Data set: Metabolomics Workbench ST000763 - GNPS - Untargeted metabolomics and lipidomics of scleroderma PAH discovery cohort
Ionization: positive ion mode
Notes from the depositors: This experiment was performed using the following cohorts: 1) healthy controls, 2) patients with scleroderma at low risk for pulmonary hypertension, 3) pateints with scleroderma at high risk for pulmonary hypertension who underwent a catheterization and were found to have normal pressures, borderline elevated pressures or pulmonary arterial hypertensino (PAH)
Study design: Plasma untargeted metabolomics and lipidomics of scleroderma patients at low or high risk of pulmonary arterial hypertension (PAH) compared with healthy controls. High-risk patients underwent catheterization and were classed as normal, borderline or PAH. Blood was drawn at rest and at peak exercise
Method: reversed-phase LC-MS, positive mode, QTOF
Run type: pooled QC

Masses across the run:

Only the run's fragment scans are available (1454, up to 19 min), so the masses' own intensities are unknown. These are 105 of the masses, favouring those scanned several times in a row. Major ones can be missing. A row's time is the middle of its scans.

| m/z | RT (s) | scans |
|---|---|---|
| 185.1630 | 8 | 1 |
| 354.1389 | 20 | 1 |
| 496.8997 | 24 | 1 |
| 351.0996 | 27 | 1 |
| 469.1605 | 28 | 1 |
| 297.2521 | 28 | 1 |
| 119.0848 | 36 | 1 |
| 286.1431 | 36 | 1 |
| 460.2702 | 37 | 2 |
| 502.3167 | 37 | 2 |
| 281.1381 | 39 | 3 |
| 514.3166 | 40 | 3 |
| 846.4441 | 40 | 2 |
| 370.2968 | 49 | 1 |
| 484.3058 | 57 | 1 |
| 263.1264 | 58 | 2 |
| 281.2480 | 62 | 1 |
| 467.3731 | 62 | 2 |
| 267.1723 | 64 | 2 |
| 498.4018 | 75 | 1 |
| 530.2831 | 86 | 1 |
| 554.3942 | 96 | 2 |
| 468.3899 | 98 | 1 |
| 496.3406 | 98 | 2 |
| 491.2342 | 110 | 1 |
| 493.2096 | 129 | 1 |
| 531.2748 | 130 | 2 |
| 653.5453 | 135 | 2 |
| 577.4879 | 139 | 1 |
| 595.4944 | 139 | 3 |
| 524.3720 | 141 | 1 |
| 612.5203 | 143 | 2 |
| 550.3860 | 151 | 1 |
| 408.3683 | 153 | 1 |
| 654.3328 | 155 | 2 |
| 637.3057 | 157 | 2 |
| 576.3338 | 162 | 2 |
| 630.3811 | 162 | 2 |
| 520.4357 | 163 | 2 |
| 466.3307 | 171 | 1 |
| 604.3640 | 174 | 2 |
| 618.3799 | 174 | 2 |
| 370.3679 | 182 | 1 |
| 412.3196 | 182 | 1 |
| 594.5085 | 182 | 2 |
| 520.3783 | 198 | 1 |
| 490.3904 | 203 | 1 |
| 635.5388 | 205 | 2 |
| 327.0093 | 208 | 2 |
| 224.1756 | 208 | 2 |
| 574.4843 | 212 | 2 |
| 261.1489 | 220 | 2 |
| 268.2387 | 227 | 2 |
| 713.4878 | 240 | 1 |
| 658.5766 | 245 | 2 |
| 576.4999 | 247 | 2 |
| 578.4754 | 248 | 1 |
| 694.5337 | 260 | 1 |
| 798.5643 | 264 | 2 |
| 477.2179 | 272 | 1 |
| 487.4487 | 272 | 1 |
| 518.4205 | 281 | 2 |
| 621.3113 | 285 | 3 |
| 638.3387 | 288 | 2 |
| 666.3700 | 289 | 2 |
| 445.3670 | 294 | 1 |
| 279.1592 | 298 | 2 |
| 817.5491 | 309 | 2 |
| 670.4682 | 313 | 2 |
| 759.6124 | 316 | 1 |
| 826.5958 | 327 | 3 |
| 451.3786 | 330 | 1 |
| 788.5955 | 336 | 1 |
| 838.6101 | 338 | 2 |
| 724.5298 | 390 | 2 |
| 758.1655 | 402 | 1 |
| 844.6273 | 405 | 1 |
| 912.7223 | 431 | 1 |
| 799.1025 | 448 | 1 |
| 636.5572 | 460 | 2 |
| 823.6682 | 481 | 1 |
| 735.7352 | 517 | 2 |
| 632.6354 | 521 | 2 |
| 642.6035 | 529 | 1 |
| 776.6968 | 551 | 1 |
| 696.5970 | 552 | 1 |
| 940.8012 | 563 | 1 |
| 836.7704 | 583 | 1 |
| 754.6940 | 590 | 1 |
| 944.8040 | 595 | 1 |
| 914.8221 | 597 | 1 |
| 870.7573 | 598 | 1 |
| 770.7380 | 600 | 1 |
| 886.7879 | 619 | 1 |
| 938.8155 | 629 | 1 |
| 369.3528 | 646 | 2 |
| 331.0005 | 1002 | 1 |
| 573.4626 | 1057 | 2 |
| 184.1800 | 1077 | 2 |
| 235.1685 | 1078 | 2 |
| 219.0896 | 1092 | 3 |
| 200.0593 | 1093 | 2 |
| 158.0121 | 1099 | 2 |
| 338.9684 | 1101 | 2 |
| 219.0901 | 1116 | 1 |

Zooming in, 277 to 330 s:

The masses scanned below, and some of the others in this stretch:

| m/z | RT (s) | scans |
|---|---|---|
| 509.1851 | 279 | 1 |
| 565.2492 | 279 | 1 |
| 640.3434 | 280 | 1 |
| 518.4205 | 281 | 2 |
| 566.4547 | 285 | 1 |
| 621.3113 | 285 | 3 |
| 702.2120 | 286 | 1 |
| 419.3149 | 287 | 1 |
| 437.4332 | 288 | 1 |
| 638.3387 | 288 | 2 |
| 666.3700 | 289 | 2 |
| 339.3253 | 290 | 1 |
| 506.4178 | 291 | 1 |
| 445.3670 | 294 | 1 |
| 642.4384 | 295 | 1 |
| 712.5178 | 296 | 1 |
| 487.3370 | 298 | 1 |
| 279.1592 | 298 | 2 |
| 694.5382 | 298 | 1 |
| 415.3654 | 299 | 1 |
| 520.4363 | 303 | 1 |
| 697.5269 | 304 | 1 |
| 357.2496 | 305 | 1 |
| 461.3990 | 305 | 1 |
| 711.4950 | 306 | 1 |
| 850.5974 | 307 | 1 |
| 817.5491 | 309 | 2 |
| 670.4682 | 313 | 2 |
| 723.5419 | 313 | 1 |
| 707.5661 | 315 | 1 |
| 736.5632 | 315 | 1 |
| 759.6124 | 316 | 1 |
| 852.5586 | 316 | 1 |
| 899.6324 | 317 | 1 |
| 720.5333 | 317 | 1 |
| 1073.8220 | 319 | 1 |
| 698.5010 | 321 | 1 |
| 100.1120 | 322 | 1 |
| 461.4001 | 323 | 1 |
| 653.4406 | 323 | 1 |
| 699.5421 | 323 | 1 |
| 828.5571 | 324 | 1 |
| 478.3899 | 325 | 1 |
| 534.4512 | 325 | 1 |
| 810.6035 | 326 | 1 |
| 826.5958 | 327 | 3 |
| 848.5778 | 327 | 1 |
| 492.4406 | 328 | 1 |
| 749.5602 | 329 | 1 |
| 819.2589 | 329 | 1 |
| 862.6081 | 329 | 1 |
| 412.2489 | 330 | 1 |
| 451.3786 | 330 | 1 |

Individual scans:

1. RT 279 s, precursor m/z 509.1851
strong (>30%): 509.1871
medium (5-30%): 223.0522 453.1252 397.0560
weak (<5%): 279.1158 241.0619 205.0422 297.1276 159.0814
Likely metal adduct ion.

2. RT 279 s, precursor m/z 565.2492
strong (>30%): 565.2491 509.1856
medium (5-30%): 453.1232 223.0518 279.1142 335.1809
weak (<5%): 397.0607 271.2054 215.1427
Best ion formula, uncertain: C29H43O7P2+.
Fragment ions:
- m/z 565.2491 precursor
- m/z 509.1856 C25H35O7P2+ (C4H8 lost)
- m/z 453.1232 C21H27O7P2+
- m/z 397.0607 C17H19O7P2+
- m/z 335.1809 C26H23+
- m/z 271.2054 C19H27O+
- m/z 223.0518 C11H12O3P+
- m/z 215.1427 C15H19O+

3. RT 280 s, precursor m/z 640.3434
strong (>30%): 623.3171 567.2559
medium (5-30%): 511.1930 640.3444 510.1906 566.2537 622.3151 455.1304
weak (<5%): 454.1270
Precursor loses NH3 to 623.3171.

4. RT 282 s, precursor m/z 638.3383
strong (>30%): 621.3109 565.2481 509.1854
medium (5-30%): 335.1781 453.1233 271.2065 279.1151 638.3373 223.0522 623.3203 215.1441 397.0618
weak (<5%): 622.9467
Best ion formula, uncertain: C33H54NO7P2+.
Ranked candidates for C33H50O7P2 [M+NH4]+:
- CC(C)(C)c1ccc(OP2OCC3(CO2)COP(=O)(Oc2ccc(C(C)(C)C)cc2C(C)(C)C)OC3)c(C(C)(C)C)c1 39%
- something else 61%
Fragment ions:
- m/z 638.3373 precursor
- m/z 621.3109 C33H51O7P2+ (NH3 lost)
- m/z 565.2481 C29H43O7P2+ (C4H11N lost)
- m/z 509.1854 C25H35O7P2+
- m/z 453.1233 C21H27O7P2+
- m/z 397.0618 C17H19O7P2+
- m/z 335.1781 C19H28O3P+
- m/z 279.1151 C15H20O3P+
- m/z 271.2065 C19H27O+
- m/z 223.0522 C11H12O3P+
- m/z 215.1441 C15H19O+

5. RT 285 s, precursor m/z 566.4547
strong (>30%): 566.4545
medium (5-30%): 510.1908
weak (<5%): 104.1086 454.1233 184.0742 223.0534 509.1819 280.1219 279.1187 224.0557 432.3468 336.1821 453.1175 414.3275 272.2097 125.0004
Best ion formula, uncertain: C30H65NO6P+.

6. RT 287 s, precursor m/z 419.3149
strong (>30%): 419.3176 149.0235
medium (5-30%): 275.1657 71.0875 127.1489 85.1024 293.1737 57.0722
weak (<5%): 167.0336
[M+H]+ of C26H42O4; probably Diisononyl phthalate, CC(C)CCCCCCOC(=O)c1ccccc1C(=O)OCCCCCCC(C)C or a near isomer. Class: Benzene and substituted derivatives.
Fragment ions:
- m/z 419.3176 precursor
- m/z 293.1737 C17H25O4+
- m/z 275.1657 C17H23O3+
- m/z 167.0336 C8H7O4+
- m/z 149.0235 C8H5O3+
- m/z 127.1489 C9H19+
- m/z 85.1024 C6H13+

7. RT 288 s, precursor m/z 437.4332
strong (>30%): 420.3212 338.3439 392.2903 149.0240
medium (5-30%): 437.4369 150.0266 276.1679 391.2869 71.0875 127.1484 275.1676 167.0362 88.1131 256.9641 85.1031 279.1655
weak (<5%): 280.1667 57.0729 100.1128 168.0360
By mass alone: 127.1484 C9H19+, 88.1131 C5H14N+.

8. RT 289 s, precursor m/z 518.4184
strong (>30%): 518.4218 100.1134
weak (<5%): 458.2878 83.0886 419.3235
Ranked ion formulas (unconfirmed): C32H56NO4+ 0.09. By mass alone: 100.1134 C6H14N+.

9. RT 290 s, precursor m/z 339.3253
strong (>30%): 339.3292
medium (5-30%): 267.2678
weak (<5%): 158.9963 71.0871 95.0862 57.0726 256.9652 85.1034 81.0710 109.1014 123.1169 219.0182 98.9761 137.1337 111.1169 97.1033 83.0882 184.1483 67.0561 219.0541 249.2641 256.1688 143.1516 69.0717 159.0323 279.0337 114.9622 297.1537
Best ion formula, uncertain: C22H43O2+.
Fragment ions:
- m/z 339.3292 precursor
- m/z 267.2678 C18H35O+ (C4H8O lost)
- m/z 137.1337 C10H17+
- m/z 123.1169 C9H15+
- m/z 111.1169 C8H15+
- m/z 109.1014 C8H13+
- m/z 95.0862 C7H11+
- m/z 81.0710 C6H9+

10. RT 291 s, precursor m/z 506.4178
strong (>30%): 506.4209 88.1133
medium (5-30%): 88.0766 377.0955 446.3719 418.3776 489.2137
By mass alone: 88.1133 C5H14N+, 88.0766 C4H10NO+.

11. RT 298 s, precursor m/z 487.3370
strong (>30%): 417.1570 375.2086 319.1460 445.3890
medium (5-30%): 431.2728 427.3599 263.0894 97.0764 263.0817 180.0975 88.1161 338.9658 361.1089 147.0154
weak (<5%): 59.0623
Precursor loses C4H8 to 431.2728. By mass alone: 97.0764 C5H9N2+.

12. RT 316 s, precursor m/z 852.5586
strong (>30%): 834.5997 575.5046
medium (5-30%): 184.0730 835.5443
Composition C43H83NO13P+; not identified further. A better scan would help confirm this.

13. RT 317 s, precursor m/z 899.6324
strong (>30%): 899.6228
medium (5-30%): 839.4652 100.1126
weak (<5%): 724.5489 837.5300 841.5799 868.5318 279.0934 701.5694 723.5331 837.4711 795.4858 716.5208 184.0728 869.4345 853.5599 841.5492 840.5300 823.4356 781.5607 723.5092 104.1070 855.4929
By mass alone: 104.1070 C5H14NO+, 100.1126 C6H14N+.

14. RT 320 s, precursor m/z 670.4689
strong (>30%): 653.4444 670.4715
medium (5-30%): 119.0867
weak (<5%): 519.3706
C40H64NO7+; most likely C40H60O7 as [M+NH4]+. No structure assigned.
Fragment ions:
- m/z 670.4715 precursor
- m/z 653.4444 C40H61O7+ (NH3 lost)
- m/z 519.3706 C31H51O6+
- m/z 119.0867 C9H11+

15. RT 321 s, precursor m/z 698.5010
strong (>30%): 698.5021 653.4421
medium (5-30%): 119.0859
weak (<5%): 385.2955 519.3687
Ranked ion formulas (unconfirmed): C42H68NO7+ 0.47. Precursor loses C2H7N to 653.4421. By mass alone: 119.0859 C9H11+.

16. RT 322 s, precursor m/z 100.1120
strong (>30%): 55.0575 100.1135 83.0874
Best ion formula, uncertain: C6H14N+. A better scan would help confirm this.

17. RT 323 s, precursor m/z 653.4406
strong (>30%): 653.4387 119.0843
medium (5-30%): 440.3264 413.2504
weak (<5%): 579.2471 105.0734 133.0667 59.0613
Best ion formula, uncertain: C40H61O7+. Another ion of the same compound would help confirm this.

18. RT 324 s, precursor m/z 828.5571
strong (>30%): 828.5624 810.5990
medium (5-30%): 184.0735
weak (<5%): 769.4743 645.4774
Best ion formula, uncertain: C48H79NO8P+.

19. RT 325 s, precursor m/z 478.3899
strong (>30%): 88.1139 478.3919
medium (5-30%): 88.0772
Best ion formula, uncertain: C29H52NO4+. A better scan would help confirm this.

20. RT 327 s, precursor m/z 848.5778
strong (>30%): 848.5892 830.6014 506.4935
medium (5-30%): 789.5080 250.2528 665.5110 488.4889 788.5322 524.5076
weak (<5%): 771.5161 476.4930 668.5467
Best ion formula, uncertain: C46H84NNaO9P+. Class: Glycerophospholipids.
Fragment ions:
- m/z 848.5892 precursor
- m/z 789.5080 C43H75NaO9P+ (C3H9N lost)
- m/z 788.5322 C44H78NaO8P+•
- m/z 524.5076 C33H66NO3+

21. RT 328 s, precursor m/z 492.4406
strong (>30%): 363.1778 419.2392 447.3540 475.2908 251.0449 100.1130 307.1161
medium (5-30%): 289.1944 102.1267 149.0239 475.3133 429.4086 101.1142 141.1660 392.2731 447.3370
Best ion formula, uncertain: C31H58NO3+. A better scan would help confirm this.

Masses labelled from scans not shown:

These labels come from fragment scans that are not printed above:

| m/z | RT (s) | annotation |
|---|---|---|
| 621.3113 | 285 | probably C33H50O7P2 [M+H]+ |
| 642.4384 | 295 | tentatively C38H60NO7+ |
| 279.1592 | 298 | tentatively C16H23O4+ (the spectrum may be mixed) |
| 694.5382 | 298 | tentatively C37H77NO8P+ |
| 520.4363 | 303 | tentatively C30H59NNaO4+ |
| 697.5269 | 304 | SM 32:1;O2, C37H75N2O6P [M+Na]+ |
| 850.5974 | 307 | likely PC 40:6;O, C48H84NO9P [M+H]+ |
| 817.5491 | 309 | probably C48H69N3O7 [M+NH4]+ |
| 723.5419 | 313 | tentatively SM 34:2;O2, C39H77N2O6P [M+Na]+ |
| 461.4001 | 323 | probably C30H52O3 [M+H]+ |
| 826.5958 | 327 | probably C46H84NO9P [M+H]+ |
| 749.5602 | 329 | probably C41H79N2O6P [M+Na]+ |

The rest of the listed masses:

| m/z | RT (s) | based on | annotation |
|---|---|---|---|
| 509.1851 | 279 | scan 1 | probably a metal adduct ion |
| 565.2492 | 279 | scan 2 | tentatively C29H43O7P2+ |
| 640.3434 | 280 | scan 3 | unknown |
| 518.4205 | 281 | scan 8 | unknown |
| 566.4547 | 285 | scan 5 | tentatively C30H65NO6P+ |
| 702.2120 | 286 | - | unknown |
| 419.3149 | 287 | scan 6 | likely Diisononyl phthalate or an isomer, C26H42O4 [M+H]+, usually a lab contaminant |
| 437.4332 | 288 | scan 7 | unknown |
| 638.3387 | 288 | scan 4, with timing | probably [M+NH4]+ of the molecule that gives 621.3113 (C33H50O7P2) |
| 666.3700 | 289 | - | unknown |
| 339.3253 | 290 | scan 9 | tentatively C22H43O2+ |
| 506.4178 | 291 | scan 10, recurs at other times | unknown (perhaps background, or a peak's tail) |
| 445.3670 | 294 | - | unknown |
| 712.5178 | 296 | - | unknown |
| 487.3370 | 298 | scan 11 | unknown |
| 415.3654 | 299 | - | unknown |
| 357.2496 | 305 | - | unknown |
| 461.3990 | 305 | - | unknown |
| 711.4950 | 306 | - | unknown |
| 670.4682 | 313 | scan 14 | probably C40H60O7 [M+NH4]+ |
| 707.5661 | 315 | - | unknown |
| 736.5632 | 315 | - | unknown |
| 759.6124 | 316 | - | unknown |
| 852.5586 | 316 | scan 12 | probably C43H83NO13P+ |
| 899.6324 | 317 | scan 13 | unknown |
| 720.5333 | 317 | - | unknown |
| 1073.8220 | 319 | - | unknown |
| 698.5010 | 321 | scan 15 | unknown |
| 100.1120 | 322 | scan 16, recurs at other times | tentatively C6H14N+ (perhaps background, or a peak's tail) |
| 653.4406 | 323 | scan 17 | tentatively C40H61O7+ |
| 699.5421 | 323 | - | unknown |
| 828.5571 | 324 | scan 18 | tentatively C48H79NO8P+ |
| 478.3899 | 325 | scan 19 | tentatively C29H52NO4+ |
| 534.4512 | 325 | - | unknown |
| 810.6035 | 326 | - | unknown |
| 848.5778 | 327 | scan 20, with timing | probably [M+Na]+ of the molecule that gives 826.5958 (C46H84NO9P) |
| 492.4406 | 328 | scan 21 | tentatively C31H58NO3+ |
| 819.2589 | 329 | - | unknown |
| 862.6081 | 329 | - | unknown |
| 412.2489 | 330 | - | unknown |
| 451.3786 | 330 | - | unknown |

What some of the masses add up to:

- At 285 s, 2 masses probably come from one molecule, C33H50O7P2: 621.3113 [M+H]+ and 638.3387 [M+NH4]+.
- At 327 s, 2 masses probably come from one molecule, C46H84NO9P: 826.5958 [M+H]+ and 848.5778 [M+Na]+.